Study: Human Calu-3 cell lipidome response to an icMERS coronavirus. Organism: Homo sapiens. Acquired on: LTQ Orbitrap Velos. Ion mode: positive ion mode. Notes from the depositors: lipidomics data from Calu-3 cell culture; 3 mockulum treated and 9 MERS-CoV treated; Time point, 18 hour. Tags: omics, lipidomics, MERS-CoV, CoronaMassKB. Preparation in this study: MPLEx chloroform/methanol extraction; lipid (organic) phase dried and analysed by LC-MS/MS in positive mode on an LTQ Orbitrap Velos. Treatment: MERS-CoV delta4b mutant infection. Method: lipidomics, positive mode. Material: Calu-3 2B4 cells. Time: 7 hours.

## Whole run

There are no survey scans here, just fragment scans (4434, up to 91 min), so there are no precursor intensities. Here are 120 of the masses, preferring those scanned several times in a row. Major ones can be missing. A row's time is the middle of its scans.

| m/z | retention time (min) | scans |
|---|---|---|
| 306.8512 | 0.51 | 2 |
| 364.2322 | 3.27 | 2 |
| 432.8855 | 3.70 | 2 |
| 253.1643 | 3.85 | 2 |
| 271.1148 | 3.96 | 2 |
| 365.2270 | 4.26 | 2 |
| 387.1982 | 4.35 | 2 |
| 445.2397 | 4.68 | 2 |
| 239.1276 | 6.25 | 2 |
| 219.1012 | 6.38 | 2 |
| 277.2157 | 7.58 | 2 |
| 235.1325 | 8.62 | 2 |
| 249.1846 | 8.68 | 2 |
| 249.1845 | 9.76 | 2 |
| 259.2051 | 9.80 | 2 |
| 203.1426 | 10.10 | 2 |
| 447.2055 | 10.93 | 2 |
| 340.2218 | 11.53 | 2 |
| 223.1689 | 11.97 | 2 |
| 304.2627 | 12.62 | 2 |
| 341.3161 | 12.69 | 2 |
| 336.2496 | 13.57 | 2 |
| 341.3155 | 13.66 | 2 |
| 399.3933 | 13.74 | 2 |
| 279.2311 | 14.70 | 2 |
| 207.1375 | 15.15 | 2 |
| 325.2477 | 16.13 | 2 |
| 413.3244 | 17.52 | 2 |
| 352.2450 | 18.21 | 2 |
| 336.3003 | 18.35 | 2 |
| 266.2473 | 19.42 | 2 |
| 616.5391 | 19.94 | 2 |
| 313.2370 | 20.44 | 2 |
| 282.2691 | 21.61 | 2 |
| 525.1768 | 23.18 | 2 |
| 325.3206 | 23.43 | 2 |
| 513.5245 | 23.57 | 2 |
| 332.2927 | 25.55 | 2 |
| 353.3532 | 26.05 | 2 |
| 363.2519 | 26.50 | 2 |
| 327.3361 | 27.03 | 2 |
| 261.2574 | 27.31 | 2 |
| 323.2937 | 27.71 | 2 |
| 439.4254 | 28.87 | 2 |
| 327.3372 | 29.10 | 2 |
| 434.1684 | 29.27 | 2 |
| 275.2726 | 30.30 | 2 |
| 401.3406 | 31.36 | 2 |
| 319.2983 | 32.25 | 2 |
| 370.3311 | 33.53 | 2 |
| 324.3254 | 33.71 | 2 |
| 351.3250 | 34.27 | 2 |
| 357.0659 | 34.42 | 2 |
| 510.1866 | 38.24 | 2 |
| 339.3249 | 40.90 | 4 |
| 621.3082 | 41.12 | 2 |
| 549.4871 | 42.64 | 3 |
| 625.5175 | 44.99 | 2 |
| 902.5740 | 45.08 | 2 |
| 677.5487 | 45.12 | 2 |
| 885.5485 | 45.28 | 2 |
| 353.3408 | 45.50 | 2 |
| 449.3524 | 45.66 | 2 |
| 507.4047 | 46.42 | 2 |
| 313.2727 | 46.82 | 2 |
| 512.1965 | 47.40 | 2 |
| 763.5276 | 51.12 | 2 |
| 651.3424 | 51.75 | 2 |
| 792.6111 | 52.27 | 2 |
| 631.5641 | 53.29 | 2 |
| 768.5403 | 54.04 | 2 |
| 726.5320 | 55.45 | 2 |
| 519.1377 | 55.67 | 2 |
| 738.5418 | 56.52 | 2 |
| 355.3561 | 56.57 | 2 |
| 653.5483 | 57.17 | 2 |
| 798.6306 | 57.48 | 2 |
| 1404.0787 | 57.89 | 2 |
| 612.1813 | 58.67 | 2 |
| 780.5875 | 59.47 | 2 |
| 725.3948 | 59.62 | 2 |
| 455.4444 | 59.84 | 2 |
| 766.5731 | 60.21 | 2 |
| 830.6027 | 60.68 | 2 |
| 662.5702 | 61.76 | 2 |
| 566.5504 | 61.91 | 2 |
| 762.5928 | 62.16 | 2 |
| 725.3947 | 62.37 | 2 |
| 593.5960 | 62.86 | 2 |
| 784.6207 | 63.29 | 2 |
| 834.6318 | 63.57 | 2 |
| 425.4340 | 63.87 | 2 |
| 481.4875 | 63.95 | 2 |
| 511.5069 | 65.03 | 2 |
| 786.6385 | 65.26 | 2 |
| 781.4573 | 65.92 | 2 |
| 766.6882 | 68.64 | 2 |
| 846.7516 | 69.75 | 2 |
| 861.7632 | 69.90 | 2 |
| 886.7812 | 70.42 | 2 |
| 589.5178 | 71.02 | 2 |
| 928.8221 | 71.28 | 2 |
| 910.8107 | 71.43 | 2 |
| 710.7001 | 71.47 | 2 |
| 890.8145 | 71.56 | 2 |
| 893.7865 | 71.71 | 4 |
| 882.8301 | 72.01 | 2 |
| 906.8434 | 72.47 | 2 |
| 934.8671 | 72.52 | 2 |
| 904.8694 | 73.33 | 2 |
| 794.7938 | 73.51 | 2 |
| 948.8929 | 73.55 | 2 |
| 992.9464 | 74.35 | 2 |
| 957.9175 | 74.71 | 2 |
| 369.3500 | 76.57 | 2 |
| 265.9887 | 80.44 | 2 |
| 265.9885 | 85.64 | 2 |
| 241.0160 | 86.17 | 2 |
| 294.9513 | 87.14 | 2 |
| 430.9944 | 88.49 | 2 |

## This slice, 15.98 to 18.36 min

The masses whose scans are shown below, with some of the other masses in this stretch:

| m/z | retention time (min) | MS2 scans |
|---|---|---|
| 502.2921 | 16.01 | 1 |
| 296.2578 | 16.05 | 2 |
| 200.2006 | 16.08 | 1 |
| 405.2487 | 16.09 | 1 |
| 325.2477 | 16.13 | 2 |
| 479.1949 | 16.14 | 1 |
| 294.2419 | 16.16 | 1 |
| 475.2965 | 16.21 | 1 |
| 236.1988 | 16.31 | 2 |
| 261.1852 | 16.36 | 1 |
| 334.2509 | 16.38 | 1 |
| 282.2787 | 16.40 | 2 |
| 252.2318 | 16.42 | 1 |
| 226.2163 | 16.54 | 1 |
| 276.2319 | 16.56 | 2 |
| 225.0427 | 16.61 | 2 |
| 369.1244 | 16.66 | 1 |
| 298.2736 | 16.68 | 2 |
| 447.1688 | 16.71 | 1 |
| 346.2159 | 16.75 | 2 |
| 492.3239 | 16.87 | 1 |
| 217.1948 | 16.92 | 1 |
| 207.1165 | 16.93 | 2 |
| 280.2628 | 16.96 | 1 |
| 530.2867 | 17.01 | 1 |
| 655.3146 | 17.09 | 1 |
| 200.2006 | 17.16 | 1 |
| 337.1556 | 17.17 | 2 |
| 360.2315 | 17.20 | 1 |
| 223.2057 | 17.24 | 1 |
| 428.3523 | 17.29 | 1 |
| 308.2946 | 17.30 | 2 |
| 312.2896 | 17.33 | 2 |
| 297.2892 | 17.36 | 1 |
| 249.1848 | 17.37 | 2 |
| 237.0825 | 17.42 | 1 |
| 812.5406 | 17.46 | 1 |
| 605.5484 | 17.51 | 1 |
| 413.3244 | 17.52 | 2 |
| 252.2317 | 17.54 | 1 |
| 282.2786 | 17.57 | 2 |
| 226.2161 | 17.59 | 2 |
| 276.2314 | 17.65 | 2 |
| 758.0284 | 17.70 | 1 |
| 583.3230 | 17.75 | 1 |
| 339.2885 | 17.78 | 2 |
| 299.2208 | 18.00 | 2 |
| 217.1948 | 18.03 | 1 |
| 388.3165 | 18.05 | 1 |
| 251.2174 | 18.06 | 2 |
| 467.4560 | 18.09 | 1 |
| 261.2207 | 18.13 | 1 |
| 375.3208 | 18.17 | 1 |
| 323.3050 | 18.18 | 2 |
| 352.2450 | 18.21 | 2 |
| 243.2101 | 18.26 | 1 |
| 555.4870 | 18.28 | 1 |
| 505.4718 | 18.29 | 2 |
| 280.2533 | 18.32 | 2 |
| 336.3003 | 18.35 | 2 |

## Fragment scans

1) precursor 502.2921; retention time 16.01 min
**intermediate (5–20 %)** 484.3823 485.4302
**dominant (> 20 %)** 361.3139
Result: Ion formula probably C25H45NO7P+. This scan alone may not settle the call.

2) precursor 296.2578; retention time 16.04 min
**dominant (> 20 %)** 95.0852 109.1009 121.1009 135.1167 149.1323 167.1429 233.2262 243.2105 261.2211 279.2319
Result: Ion formula C18H34NO2+; adduct and structure open.
Fragment ions:
- m/z 95.0852 C7H11+
- m/z 109.1009 C8H13+
- m/z 121.1009 C9H13+
- m/z 135.1167 C10H15+
- m/z 149.1323 C11H17+
- m/z 167.1429 C11H19O+
- m/z 233.2262 C17H29+
- m/z 243.2105 C18H27+
- m/z 261.2211 C18H29O+
- m/z 279.2319 C18H31O2+

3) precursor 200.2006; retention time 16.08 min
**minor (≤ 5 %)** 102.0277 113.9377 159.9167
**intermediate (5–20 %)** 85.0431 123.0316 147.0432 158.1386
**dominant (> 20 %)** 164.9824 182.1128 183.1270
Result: Ion formula probably C12H26NO+.

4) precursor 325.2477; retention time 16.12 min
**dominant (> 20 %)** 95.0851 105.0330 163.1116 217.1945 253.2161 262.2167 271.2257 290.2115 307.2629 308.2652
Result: Ion formula probably C18H33N2O3+. This scan alone may not settle the call.
Fragment ions:
- m/z 95.0851 C7H11+
- m/z 105.0330 C7H5O+
- m/z 163.1116 C11H15O+
- m/z 217.1945 C16H25+
- m/z 253.2161 C16H29O2+
- m/z 262.2167 C17H28NO+
- m/z 271.2257 C16H31O3+
- m/z 290.2115 C18H28NO2+

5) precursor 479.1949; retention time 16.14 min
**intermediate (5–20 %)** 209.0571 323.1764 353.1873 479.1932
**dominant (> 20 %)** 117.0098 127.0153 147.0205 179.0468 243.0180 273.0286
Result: Likely formula C21H36O8P2 ([M+H]+, ion C21H37O8P2+).
Chance of each structure for C21H36O8P2 [M+H]+:
- COP(=O)(OC)OCC1(CO)COP(Oc2ccc(C(C)(C)C)cc2C(C)(C)C)OC1 (in silico), p=13%
- other, p=87%
Fragment ions:
- m/z 127.0153 C2H8O4P+
- m/z 147.0205 C5H8O3P+
- m/z 179.0468 C6H12O4P+
- m/z 209.0571 C7H14O5P+
- m/z 243.0180 C6H13O6P2+
- m/z 273.0286 C7H15O7P2+
- m/z 323.1764 C18H28O3P+
- m/z 353.1873 C19H30O4P+
- m/z 479.1932 precursor

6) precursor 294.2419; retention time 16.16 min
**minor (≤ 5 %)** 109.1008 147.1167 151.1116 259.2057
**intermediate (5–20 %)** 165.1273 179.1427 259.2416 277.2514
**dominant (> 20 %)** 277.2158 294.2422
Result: Ion formula C18H32NO2+; adduct and structure open.
Fragment ions:
- m/z 165.1273 C11H17O+
- m/z 179.1427 C12H19O+
- m/z 259.2057 C18H27O+
- m/z 277.2158 C18H29O2+
- m/z 294.2422 precursor

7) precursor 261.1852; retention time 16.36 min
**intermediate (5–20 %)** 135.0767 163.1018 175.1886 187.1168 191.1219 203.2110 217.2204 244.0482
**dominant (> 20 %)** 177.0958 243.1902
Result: Ion formula probably C17H25O2+. This scan alone may not settle the call.

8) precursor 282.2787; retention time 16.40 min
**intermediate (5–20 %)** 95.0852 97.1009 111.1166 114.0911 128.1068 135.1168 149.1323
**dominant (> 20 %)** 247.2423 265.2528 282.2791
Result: FA 18:1 amide, C18H35NO, [M+H]+ (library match). (fatty acid amide).
Fragment ions:
- m/z 95.0852 C7H11+
- m/z 97.1009 C7H13+
- m/z 111.1166 C8H15+
- m/z 114.0911 C6H12NO+
- m/z 128.1068 C7H14NO+
- m/z 135.1168 C10H15+
- m/z 149.1323 C11H17+
- m/z 247.2423 C18H31+
- m/z 265.2528 C18H33O+
- m/z 282.2791 precursor

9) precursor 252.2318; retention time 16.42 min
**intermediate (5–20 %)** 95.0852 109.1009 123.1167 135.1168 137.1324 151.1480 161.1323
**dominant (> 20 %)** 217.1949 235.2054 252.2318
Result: Ion formula C16H30NO+; adduct and structure open. Class: Fatty Acyls.
Fragment ions:
- m/z 95.0852 C7H11+
- m/z 109.1009 C8H13+
- m/z 123.1167 C9H15+
- m/z 135.1168 C10H15+
- m/z 137.1324 C10H17+
- m/z 151.1480 C11H19+
- m/z 217.1949 C16H25+
- m/z 235.2054 C16H27O+
- m/z 252.2318 precursor

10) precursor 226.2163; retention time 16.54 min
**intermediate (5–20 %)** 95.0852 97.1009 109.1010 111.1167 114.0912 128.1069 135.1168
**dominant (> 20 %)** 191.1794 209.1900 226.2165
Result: Ion formula C14H28NO+; adduct and structure open. Class: Fatty Acyls.
Fragment ions:
- m/z 95.0852 C7H11+
- m/z 97.1009 C7H13+
- m/z 109.1010 C8H13+
- m/z 111.1167 C8H15+
- m/z 114.0912 C6H12NO+
- m/z 128.1069 C7H14NO+
- m/z 191.1794 C14H23+
- m/z 209.1900 C14H25O+
- m/z 226.2165 precursor

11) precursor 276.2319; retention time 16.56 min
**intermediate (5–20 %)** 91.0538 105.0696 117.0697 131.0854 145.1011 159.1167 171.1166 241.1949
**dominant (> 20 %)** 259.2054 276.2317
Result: Ion formula C18H30NO+; adduct and structure open.
Fragment ions:
- m/z 91.0538 C7H7+
- m/z 105.0696 C8H9+
- m/z 117.0697 C9H9+
- m/z 131.0854 C10H11+
- m/z 145.1011 C11H13+
- m/z 159.1167 C12H15+
- m/z 241.1949 C18H25+
- m/z 259.2054 C18H27O+
- m/z 276.2317 precursor

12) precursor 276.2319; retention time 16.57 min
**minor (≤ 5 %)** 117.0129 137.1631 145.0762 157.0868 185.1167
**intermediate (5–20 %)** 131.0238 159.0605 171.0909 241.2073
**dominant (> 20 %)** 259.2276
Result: Ion formula C18H30NO+; adduct and structure open. This scan alone may not settle the call.

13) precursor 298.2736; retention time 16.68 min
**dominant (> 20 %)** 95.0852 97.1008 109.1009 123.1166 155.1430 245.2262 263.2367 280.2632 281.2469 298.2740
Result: Ion formula C18H36NO2+; adduct and structure open. Class: Fatty Acyls.
Chance of each structure for C18H35NO2 [M+H]+:
- CCCCCCCCCC(=O)CCCCCCCC(N)=O (in silico), p=13%
- 10-oxooctadecanamide, CCCCCCCCC(=O)CCCCCCCCC(N)=O, p=3%
- other, p=84%
Fragment ions:
- m/z 95.0852 C7H11+
- m/z 97.1008 C7H13+
- m/z 109.1009 C8H13+
- m/z 123.1166 C9H15+
- m/z 155.1430 C10H19O+
- m/z 245.2262 C18H29+
- m/z 263.2367 C18H31O+
- m/z 280.2632 C18H34NO+
- m/z 281.2469 C18H33O2+
- m/z 298.2740 precursor

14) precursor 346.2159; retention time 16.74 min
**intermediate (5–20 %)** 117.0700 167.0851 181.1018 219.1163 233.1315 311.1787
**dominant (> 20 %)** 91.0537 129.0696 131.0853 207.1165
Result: Ion formula probably C24H28NO+.
Fragment ions:
- m/z 91.0537 C7H7+
- m/z 117.0700 C9H9+
- m/z 129.0696 C10H9+
- m/z 131.0853 C10H11+
- m/z 167.0851 C13H11+
- m/z 181.1018 C14H13+
- m/z 207.1165 C16H15+
- m/z 219.1163 C17H15+
- m/z 233.1315 C18H17+
- m/z 311.1787 C24H23+

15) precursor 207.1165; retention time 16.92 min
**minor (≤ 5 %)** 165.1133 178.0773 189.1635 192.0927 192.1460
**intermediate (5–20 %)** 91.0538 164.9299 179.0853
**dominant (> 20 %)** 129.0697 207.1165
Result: Ion formula C16H15+; adduct and structure open.
Fragment ions:
- m/z 91.0538 C7H7+
- m/z 129.0697 C10H9+
- m/z 179.0853 C14H11+
- m/z 207.1165 precursor

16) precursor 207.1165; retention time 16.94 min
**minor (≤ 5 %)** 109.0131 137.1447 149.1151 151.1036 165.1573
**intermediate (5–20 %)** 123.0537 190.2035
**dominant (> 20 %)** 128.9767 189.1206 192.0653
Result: Ion formula C16H15+; adduct and structure open. This scan alone may not settle the call. Some main peaks are unassigned, so the spectrum may be mixed.

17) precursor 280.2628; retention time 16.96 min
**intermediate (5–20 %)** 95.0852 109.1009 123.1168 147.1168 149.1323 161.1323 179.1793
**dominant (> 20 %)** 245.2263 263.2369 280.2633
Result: Ion formula C18H34NO+; adduct and structure open.
Fragment ions:
- m/z 95.0852 C7H11+
- m/z 109.1009 C8H13+
- m/z 123.1168 C9H15+
- m/z 147.1168 C11H15+
- m/z 149.1323 C11H17+
- m/z 179.1793 C13H23+
- m/z 245.2263 C18H29+
- m/z 263.2369 C18H31O+
- m/z 280.2633 precursor

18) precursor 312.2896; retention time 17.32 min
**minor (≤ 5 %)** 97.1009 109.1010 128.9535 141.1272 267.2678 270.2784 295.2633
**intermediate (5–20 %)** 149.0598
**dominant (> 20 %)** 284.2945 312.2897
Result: Ion formula C19H38NO2+; adduct and structure open.
Fragment ions:
- m/z 284.2945 C18H38NO+
- m/z 312.2897 precursor

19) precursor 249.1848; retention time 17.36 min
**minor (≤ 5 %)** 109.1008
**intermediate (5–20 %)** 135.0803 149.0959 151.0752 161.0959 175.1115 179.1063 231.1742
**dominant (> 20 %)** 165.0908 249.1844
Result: Likely formula C16H24O2 ([M+H]+, ion C16H25O2+).
Fragment ions:
- m/z 109.1008 C8H13+
- m/z 135.0803 C9H11O+
- m/z 149.0959 C10H13O+
- m/z 151.0752 C9H11O2+
- m/z 161.0959 C11H13O+
- m/z 165.0908 C10H13O2+
- m/z 175.1115 C12H15O+
- m/z 179.1063 C11H15O2+
- m/z 231.1742 C16H23O+
- m/z 249.1844 precursor

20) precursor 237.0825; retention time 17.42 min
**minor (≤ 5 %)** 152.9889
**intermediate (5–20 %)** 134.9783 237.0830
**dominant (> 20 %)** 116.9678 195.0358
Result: Likely inorganic or metal-containing ion.

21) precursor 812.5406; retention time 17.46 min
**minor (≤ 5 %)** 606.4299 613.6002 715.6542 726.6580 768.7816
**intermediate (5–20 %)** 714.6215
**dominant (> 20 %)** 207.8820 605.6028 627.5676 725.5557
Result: Ion formula probably C44H79NO10P+. This scan alone may not settle the call.

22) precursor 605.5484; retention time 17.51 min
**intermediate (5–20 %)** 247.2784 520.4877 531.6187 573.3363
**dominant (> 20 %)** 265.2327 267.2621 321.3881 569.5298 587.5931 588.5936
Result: Ion formula C39H73O4+; adduct and structure open. This scan alone may not settle the call.

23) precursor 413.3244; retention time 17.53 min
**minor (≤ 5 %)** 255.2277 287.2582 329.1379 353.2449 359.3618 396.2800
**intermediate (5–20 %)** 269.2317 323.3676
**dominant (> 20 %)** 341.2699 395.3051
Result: Ion formula probably C24H45O5+. This scan alone may not settle the call.

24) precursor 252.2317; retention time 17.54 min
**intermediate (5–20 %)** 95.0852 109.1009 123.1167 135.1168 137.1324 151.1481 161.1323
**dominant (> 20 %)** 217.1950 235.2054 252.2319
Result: Ion formula C16H30NO+; adduct and structure open. Class: Fatty Acyls.
Fragment ions:
- m/z 95.0852 C7H11+
- m/z 109.1009 C8H13+
- m/z 123.1167 C9H15+
- m/z 135.1168 C10H15+
- m/z 137.1324 C10H17+
- m/z 151.1481 C11H19+
- m/z 217.1950 C16H25+
- m/z 235.2054 C16H27O+
- m/z 252.2319 precursor

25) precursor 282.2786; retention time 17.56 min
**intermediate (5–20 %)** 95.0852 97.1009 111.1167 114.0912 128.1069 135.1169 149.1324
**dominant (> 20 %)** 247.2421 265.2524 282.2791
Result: Lipid FA 18:1 amide (C18H35NO, [M+H]+), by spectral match. The chain is known only by its carbons and double bonds. (fatty acid amide).
Fragment ions:
- m/z 95.0852 C7H11+
- m/z 97.1009 C7H13+
- m/z 111.1167 C8H15+
- m/z 114.0912 C6H12NO+
- m/z 128.1069 C7H14NO+
- m/z 135.1169 C10H15+
- m/z 149.1324 C11H17+
- m/z 247.2421 C18H31+
- m/z 265.2524 C18H33O+
- m/z 282.2791 precursor

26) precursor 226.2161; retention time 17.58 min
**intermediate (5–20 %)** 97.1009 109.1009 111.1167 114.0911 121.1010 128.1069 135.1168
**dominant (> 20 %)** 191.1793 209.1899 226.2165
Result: Ion formula C14H28NO+; adduct and structure open. Class: Fatty Acyls.
Fragment ions:
- m/z 97.1009 C7H13+
- m/z 109.1009 C8H13+
- m/z 111.1167 C8H15+
- m/z 114.0911 C6H12NO+
- m/z 121.1010 C9H13+
- m/z 128.1069 C7H14NO+
- m/z 191.1793 C14H23+
- m/z 209.1899 C14H25O+
- m/z 226.2165 precursor

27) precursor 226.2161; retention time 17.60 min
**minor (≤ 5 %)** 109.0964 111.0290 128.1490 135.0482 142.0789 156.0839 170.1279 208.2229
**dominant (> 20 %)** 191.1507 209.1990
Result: Ion formula C14H28NO+; adduct and structure open. This scan alone may not settle the call. Some main peaks are unassigned, so the spectrum may be mixed.

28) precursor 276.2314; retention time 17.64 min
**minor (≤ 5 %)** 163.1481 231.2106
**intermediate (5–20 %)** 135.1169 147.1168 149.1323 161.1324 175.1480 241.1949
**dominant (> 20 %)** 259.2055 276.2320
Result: Ion formula C18H30NO+; adduct and structure open.
Fragment ions:
- m/z 135.1169 C10H15+
- m/z 147.1168 C11H15+
- m/z 149.1323 C11H17+
- m/z 161.1324 C12H17+
- m/z 163.1481 C12H19+
- m/z 175.1480 C13H19+
- m/z 231.2106 C17H27+
- m/z 241.1949 C18H25+
- m/z 259.2055 C18H27O+
- m/z 276.2320 precursor

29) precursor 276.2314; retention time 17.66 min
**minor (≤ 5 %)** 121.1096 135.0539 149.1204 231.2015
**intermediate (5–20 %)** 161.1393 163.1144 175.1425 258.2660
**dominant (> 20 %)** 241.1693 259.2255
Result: Ion formula probably C18H30NO+. Some main peaks are unassigned, so the spectrum may be mixed.

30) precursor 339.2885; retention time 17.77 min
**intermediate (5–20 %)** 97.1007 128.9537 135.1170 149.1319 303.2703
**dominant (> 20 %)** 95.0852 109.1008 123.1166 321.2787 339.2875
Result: Ion formula C21H39O3+; adduct and structure open.
Fragment ions:
- m/z 95.0852 C7H11+
- m/z 97.1007 C7H13+
- m/z 109.1008 C8H13+
- m/z 123.1166 C9H15+
- m/z 135.1170 C10H15+
- m/z 149.1319 C11H17+
- m/z 321.2787 C21H37O2+
- m/z 339.2875 precursor

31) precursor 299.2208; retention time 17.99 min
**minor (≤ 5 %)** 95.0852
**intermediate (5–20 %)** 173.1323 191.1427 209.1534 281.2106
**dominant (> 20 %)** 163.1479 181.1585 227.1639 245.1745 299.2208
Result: Likely formula C17H30O4 ([M+H]+, ion C17H31O4+).
Chance of each structure for C17H30O4 [M+H]+:
- 1,6-dioxacyclononadecane-7,19-dione, O=C1CCCCCCCCCCCC(=O)OCCCCO1, p=29%
- 3-methyl-1,5-dioxacyclooctadecane-6,18-dione, CC1COC(=O)CCCCCCCCCCCC(=O)OC1, p=20%
- other, p=51%
Fragment ions:
- m/z 163.1479 C12H19+
- m/z 181.1585 C12H21O+
- m/z 209.1534 C13H21O2+
- m/z 227.1639 C13H23O3+
- m/z 245.1745 C13H25O4+
- m/z 281.2106 C17H29O3+
- m/z 299.2208 precursor

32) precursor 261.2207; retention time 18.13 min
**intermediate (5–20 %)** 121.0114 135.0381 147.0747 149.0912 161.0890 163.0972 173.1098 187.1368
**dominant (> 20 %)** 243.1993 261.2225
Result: Ion formula probably C18H29O+. This scan alone may not settle the call. Some main peaks are unassigned, so the spectrum may be mixed.

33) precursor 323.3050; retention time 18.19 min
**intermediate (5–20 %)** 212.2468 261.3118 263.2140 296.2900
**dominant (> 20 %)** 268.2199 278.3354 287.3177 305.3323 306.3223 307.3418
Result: Ion formula probably C20H39N2O+. This scan alone may not settle the call. Some main peaks are unassigned, so the spectrum may be mixed.

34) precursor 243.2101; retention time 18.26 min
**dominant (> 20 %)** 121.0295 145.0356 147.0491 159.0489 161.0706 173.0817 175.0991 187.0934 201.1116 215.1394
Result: Ion formula probably C18H27+. Another ion of the same compound would help confirm this. Some main peaks are unassigned, so the spectrum may be mixed.

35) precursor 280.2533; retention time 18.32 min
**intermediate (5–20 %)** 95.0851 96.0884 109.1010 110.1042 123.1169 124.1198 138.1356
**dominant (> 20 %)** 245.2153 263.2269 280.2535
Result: Mass differences fit NH3 to 263.2269. No formula scored well. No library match.

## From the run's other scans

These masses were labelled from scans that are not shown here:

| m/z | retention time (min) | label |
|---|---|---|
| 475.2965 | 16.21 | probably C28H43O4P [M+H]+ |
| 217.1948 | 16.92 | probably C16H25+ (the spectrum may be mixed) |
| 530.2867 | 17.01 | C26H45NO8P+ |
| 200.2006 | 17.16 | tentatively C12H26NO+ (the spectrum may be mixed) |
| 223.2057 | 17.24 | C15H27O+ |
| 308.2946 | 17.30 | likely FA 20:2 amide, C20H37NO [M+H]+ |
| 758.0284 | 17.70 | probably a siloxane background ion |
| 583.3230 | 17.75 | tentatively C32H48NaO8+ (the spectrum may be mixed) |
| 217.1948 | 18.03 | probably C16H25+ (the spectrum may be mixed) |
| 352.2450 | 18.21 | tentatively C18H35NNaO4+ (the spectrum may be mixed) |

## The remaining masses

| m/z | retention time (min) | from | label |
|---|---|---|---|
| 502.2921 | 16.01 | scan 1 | tentatively C25H45NO7P+ |
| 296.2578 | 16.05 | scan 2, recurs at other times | C18H34NO2+ (perhaps background, or a peak's tail) |
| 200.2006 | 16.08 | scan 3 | tentatively C12H26NO+ |
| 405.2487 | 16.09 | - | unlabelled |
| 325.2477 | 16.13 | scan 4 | tentatively C18H33N2O3+ |
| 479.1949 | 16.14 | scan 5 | probably C21H36O8P2 [M+H]+ |
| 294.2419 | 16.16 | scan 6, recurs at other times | C18H32NO2+ (perhaps background, or a peak's tail) |
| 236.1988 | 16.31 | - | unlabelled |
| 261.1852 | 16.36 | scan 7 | tentatively C17H25O2+ |
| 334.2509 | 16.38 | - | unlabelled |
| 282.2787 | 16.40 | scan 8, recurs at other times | putatively FA 18:1 amide, C18H35NO [M+H]+, usually a lab contaminant (perhaps background, or a peak's tail) |
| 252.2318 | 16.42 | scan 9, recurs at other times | C16H30NO+ (perhaps background, or a peak's tail) |
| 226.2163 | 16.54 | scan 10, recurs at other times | C14H28NO+ (perhaps background, or a peak's tail) |
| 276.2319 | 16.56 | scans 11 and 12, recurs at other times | C18H30NO+ (perhaps background, or a peak's tail) |
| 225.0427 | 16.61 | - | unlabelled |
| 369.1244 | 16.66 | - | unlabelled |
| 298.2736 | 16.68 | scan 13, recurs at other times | C18H36NO2+ (perhaps background, or a peak's tail) |
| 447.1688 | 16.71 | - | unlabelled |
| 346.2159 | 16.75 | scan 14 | tentatively C24H28NO+ |
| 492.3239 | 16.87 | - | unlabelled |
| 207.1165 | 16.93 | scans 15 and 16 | C16H15+ |
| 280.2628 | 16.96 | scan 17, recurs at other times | C18H34NO+ (perhaps background, or a peak's tail) |
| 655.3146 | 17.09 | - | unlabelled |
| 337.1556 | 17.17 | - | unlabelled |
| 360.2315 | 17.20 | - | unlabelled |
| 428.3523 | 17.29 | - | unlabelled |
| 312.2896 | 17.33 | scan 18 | C19H38NO2+ |
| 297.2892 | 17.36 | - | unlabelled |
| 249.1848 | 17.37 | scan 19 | probably C16H24O2 [M+H]+ |
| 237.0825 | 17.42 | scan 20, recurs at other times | probably an inorganic or metal-containing ion (perhaps background, or a peak's tail) |
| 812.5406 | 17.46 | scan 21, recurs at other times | tentatively C44H79NO10P+ (perhaps background, or a peak's tail) |
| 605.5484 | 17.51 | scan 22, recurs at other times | probably C39H73O4+ (perhaps background, or a peak's tail) |
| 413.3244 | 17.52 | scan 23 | tentatively C24H45O5+ |
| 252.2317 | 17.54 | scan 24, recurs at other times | C16H30NO+ (perhaps background, or a peak's tail) |
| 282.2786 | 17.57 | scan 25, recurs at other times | putatively FA 18:1 amide, C18H35NO [M+H]+, usually a lab contaminant (perhaps background, or a peak's tail) |
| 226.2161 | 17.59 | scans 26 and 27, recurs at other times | C14H28NO+ (perhaps background, or a peak's tail) |
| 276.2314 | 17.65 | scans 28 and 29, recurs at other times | C18H30NO+ (perhaps background, or a peak's tail) |
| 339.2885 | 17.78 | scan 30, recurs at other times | C21H39O3+ (perhaps background, or a peak's tail) |
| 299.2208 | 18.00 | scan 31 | probably C17H30O4 [M+H]+ |
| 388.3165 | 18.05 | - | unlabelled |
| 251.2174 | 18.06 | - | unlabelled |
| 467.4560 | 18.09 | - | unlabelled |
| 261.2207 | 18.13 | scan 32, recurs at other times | tentatively C18H29O+ (the spectrum may be mixed) (perhaps background, or a peak's tail) |
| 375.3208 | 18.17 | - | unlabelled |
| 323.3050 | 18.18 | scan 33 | tentatively C20H39N2O+ (the spectrum may be mixed) |
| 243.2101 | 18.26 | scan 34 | tentatively C18H27+ (the spectrum may be mixed) |
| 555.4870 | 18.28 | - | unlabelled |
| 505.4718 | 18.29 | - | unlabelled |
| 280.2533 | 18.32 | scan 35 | unlabelled |
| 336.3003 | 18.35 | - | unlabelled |